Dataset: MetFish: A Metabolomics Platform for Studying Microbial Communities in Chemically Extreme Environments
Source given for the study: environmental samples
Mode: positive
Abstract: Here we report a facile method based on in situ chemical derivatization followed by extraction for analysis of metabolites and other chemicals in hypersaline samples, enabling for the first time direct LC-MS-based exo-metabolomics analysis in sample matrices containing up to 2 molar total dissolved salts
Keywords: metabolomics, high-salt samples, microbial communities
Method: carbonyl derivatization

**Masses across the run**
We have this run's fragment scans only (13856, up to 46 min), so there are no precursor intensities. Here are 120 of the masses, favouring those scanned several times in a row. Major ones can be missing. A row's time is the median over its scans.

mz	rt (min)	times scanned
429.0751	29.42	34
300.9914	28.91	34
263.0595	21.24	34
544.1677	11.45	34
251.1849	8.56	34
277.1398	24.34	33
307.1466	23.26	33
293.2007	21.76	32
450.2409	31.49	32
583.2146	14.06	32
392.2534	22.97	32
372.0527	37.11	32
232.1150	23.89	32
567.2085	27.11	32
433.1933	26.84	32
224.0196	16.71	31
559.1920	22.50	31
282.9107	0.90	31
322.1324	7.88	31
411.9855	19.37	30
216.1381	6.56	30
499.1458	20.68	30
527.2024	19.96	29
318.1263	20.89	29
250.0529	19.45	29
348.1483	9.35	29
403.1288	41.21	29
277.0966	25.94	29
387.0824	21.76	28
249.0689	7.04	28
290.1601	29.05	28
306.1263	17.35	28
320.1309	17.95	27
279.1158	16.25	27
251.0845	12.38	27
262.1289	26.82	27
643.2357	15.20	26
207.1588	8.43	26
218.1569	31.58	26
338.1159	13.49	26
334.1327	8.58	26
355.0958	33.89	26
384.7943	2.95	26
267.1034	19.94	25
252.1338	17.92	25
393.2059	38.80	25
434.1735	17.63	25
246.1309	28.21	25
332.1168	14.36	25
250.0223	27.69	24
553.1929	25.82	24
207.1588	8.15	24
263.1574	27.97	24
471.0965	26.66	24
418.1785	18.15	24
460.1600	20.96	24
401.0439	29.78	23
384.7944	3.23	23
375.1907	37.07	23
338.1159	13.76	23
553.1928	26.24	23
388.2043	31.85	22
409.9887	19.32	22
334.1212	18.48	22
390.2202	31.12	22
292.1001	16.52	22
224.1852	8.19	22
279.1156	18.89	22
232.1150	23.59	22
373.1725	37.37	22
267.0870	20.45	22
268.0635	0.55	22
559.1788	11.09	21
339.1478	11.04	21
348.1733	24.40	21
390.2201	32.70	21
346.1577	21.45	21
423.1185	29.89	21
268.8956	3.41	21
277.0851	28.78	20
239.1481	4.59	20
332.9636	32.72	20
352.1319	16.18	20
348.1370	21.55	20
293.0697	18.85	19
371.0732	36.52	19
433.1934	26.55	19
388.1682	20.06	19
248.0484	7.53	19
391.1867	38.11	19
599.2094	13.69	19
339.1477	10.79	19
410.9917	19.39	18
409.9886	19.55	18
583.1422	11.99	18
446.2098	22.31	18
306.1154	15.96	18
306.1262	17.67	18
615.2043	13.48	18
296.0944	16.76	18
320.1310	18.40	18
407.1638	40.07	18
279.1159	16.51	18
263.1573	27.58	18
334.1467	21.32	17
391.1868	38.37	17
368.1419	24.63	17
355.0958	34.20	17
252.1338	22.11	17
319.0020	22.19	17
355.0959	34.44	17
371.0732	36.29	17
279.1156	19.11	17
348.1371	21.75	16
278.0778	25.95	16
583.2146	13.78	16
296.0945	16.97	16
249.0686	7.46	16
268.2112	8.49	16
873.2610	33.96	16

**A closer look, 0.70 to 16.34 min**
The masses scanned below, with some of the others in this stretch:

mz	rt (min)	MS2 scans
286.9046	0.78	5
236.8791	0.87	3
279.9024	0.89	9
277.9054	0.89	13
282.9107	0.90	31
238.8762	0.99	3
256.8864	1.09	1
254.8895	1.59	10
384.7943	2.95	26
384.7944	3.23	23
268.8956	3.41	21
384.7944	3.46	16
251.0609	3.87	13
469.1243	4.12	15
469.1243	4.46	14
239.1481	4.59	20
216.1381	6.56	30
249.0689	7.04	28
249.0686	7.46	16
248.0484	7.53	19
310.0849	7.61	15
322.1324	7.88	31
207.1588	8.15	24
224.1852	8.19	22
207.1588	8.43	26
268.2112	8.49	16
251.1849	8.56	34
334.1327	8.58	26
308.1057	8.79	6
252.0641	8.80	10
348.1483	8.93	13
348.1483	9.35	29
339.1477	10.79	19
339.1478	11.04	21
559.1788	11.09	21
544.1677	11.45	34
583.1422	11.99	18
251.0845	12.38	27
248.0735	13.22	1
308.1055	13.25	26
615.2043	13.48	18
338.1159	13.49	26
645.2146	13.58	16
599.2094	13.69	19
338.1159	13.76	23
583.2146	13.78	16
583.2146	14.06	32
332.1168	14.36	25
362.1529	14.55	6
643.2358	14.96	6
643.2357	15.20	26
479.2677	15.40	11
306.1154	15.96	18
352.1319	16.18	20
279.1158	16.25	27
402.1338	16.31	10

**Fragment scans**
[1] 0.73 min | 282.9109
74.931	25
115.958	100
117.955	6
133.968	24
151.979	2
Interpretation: Likely inorganic or metal-containing ion.

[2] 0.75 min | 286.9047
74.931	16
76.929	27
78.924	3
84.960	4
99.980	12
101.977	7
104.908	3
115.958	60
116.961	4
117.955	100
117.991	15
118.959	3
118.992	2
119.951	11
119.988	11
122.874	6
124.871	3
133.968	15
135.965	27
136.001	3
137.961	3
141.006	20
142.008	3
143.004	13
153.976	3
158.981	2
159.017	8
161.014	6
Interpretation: Likely inorganic or metal-containing ion.

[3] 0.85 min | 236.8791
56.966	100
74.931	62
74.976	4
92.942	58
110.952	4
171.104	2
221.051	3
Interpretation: Likely inorganic or metal-containing ion.

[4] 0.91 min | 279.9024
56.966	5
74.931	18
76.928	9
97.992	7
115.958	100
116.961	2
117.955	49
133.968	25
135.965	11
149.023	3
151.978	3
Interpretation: Likely inorganic or metal-containing ion.

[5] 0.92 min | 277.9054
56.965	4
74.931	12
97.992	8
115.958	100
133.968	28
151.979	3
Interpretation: Likely inorganic or metal-containing ion.

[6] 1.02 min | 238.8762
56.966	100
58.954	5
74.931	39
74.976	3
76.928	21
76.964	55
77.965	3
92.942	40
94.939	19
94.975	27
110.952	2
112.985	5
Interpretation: Likely inorganic or metal-containing ion.

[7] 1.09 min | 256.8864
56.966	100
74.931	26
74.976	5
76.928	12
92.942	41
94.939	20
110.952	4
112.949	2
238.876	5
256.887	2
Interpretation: Likely inorganic or metal-containing ion.

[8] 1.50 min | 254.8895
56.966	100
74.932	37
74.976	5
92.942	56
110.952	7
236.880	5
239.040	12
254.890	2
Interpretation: Likely inorganic or metal-containing ion.

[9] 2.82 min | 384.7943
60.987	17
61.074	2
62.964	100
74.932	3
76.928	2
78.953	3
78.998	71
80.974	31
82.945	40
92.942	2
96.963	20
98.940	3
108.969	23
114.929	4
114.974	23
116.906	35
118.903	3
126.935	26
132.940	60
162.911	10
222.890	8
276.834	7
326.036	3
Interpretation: Likely inorganic or metal-containing ion.

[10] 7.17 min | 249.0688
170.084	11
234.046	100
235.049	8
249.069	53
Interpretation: Likely formula C12H12N2O2S ([M+H]+, ion C12H13N2O2S+).

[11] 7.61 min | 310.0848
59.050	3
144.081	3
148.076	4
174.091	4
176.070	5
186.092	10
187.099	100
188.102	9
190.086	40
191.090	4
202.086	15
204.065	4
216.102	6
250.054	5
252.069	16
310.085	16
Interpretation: Best ion formula, uncertain: C13H16N3O4S+.
Assigned peaks: 310.085 C13H16N3O4S+ (precursor) | 252.069 C12H14NO3S+ (CH2N2O lost) | 250.054 C12H12NO3S+ (CH4N2O lost) | 216.102 C13H14NO2+ (H2N2O2S lost) | 202.086 C12H12NO2+ | 190.086 C11H12NO2+ | 186.092 C12H12NO+ | 176.070 C10H10NO2+

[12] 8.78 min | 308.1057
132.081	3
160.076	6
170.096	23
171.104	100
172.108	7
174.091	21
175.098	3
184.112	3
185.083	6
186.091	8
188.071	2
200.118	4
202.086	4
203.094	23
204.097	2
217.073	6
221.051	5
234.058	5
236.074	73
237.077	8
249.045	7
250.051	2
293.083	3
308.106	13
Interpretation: Likely formula C14H17N3O3S ([M+H]+, ion C14H18N3O3S+).
Assigned peaks: 308.106 C14H18N3O3S+ (precursor) | 234.058 C12H12NO2S+ (C2H6N2O lost) | 202.086 C12H12NO2+ | 186.091 C12H12NO+ | 160.076 C10H10NO+
Ranked candidates for C14H17N3O3S [M+H]+: CC(=O)NNS(=O)(=O)c1cccc2c(N(C)C)cccc12 (in silico), p=13% | CN(C)c1cccc2c(S(=O)(=O)NCC(N)=O)cccc12, p=4% | none of these, p=83%

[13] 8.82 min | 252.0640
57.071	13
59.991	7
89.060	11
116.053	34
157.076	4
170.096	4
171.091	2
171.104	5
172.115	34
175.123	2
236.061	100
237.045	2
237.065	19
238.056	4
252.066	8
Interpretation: By mass alone: 89.060 C4H9O2+, 57.071 C4H9+. Formula: undetermined. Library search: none.

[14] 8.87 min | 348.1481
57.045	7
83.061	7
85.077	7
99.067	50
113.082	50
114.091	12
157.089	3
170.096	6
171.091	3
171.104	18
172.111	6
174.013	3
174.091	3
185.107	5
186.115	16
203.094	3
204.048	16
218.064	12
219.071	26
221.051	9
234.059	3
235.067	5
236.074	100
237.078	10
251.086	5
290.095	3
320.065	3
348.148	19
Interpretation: By mass alone: 85.077 C4H9N2+, 83.061 C4H7N2+, 57.045 C2H5N2+. Ranked ion formulas (unconfirmed): C16H22N5O2S+, score 0.17. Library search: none.

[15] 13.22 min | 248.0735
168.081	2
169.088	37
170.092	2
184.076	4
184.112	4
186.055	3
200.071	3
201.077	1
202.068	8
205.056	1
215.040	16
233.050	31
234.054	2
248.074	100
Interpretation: Likely formula C13H13NO2S ([M+H]+, ion C13H14NO2S+).
Assigned peaks: 248.074 C13H14NO2S+ (precursor) | 202.068 C12H12NS+ (CH2O2 lost) | 200.071 C12H10NO2+ (CH4S lost) | 186.055 C11H8NO2+ (C2H6S lost) | 184.112 C13H14N+ (O2S lost) | 184.076 C12H10NO+ (CH4OS lost) | 168.081 C12H10N+ (CH4O2S lost)

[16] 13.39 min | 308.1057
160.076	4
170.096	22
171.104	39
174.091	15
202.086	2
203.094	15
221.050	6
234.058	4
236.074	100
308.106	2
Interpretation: Likely formula C14H17N3O3S ([M+H]+, ion C14H18N3O3S+). Class: Naphthalenes.
Assigned peaks: 308.106 C14H18N3O3S+ (precursor) | 234.058 C12H12NO2S+ (C2H6N2O lost) | 160.076 C10H10NO+
Ranked candidates for C14H17N3O3S [M+H]+: CC(=O)NNS(=O)(=O)c1cccc2c(N(C)C)cccc12 (in silico), p=13% | CN(C)c1cccc2c(S(=O)(=O)NCC(N)=O)cccc12, p=4% | none of these, p=83%

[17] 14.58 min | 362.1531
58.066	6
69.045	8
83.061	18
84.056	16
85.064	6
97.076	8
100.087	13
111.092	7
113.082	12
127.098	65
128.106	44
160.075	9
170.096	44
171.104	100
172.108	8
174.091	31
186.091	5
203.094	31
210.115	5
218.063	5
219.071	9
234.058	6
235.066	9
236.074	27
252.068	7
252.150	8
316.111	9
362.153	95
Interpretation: Best ion formula, uncertain: C18H24N3O3S+.
Assigned peaks: 362.153 C18H24N3O3S+ (precursor) | 316.111 C16H18N3O2S+ (C2H6O lost) | 252.150 C16H18N3+ | 252.068 C12H14NO3S+ | 234.058 C12H12NO2S+ | 186.091 C12H12NO+ | 160.075 C10H10NO+ | 128.106 C7H14NO+ | 111.092 C6H11N2+ | 100.087 C4H10N3+ | 97.076 C5H9N2+ | 84.056 C3H6N3+ | 83.061 C4H7N2+ | 69.045 C3H5N2+ | 58.066 C3H8N+

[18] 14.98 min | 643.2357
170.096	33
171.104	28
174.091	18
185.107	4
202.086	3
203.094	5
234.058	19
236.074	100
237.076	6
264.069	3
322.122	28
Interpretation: Best ion formula, uncertain: C30H39N6O6S2+.
Assigned peaks: 185.107 C12H13N2+

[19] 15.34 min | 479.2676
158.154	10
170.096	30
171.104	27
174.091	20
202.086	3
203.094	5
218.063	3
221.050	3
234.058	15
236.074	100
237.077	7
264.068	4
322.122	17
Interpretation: Likely formula C24H38N4O4S ([M+H]+, ion C24H39N4O4S+).
Assigned peaks: 322.122 C15H20N3O3S+ | 203.094 C10H11N4O+ | 158.154 C9H20NO+

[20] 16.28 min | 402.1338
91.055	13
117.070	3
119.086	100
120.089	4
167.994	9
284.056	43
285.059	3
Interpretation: Ranked ion formulas (unconfirmed): C24H20NO5+, score 0.57. Assuming C24H20NO5+: assigned product ions: 284.056 C15H10NO5+, 119.086 C9H11+, 91.055 C7H7+. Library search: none.

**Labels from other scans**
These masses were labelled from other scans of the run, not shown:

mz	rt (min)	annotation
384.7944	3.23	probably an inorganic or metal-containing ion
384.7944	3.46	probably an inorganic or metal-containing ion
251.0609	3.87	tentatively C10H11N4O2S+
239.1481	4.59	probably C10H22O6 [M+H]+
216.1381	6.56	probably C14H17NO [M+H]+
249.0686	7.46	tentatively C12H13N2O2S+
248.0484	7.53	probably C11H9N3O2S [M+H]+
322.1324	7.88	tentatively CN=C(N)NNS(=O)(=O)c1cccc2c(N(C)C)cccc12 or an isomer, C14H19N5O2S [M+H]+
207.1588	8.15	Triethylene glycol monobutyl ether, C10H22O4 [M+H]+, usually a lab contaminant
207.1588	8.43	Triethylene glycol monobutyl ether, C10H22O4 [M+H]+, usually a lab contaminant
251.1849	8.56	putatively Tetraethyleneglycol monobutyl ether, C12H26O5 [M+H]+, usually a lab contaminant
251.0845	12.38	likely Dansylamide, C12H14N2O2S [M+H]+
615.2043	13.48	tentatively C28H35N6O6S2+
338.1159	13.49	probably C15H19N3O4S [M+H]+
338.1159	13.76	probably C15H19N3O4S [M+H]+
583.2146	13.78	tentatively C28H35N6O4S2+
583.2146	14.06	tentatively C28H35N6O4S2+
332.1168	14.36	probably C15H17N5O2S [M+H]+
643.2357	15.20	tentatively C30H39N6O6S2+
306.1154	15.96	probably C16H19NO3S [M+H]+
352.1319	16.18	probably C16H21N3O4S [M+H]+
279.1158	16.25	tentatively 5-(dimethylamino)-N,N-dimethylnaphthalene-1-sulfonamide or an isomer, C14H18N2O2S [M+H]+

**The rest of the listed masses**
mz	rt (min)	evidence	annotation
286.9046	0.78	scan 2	probably an inorganic or metal-containing ion
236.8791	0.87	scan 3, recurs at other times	probably an inorganic or metal-containing ion (perhaps background, or a peak's tail)
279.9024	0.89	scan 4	probably an inorganic or metal-containing ion
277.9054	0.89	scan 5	probably an inorganic or metal-containing ion
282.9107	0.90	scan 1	probably an inorganic or metal-containing ion
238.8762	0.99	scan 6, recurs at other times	probably an inorganic or metal-containing ion (perhaps background, or a peak's tail)
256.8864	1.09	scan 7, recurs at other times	probably an inorganic or metal-containing ion (perhaps background, or a peak's tail)
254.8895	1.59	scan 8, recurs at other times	probably an inorganic or metal-containing ion (perhaps background, or a peak's tail)
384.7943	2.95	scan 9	probably an inorganic or metal-containing ion
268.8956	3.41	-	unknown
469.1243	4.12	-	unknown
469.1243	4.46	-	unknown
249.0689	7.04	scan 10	probably C12H12N2O2S [M+H]+
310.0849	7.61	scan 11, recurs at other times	tentatively C13H16N3O4S+ (perhaps background, or a peak's tail)
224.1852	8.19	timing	probably [M+NH4]+ of the molecule that gives 207.1588 (Triethylene glycol monobutyl ether), usually a lab contaminant
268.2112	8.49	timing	probably [M+NH4]+ of the molecule that gives 251.1849 (putatively Tetraethyleneglycol monobutyl ether), usually a lab contaminant
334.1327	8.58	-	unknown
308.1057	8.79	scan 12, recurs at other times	probably C14H17N3O3S [M+H]+ (perhaps background, or a peak's tail)
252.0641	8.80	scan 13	unknown
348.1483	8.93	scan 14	unknown
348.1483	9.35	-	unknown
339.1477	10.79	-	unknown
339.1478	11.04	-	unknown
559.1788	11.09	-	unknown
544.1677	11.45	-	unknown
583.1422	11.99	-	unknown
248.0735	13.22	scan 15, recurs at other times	probably C13H13NO2S [M+H]+ (perhaps background, or a peak's tail)
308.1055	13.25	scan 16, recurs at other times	probably C14H17N3O3S [M+H]+ (perhaps background, or a peak's tail)
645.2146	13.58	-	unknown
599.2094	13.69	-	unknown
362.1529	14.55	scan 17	tentatively C18H24N3O3S+
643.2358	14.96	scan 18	tentatively C30H39N6O6S2+
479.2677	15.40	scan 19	probably C24H38N4O4S [M+H]+
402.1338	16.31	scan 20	unknown

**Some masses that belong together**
- At 8.15 min, 2 masses probably come from one molecule, Triethylene glycol monobutyl ether (C10H22O4), usually a lab contaminant: 207.1588 [M+H]+ and 224.1852 [M+NH4]+.
- At 8.56 min, 2 masses probably come from one molecule, putatively Tetraethyleneglycol monobutyl ether (C12H26O5), usually a lab contaminant: 251.1849 [M+H]+ and 268.2112 [M+NH4]+.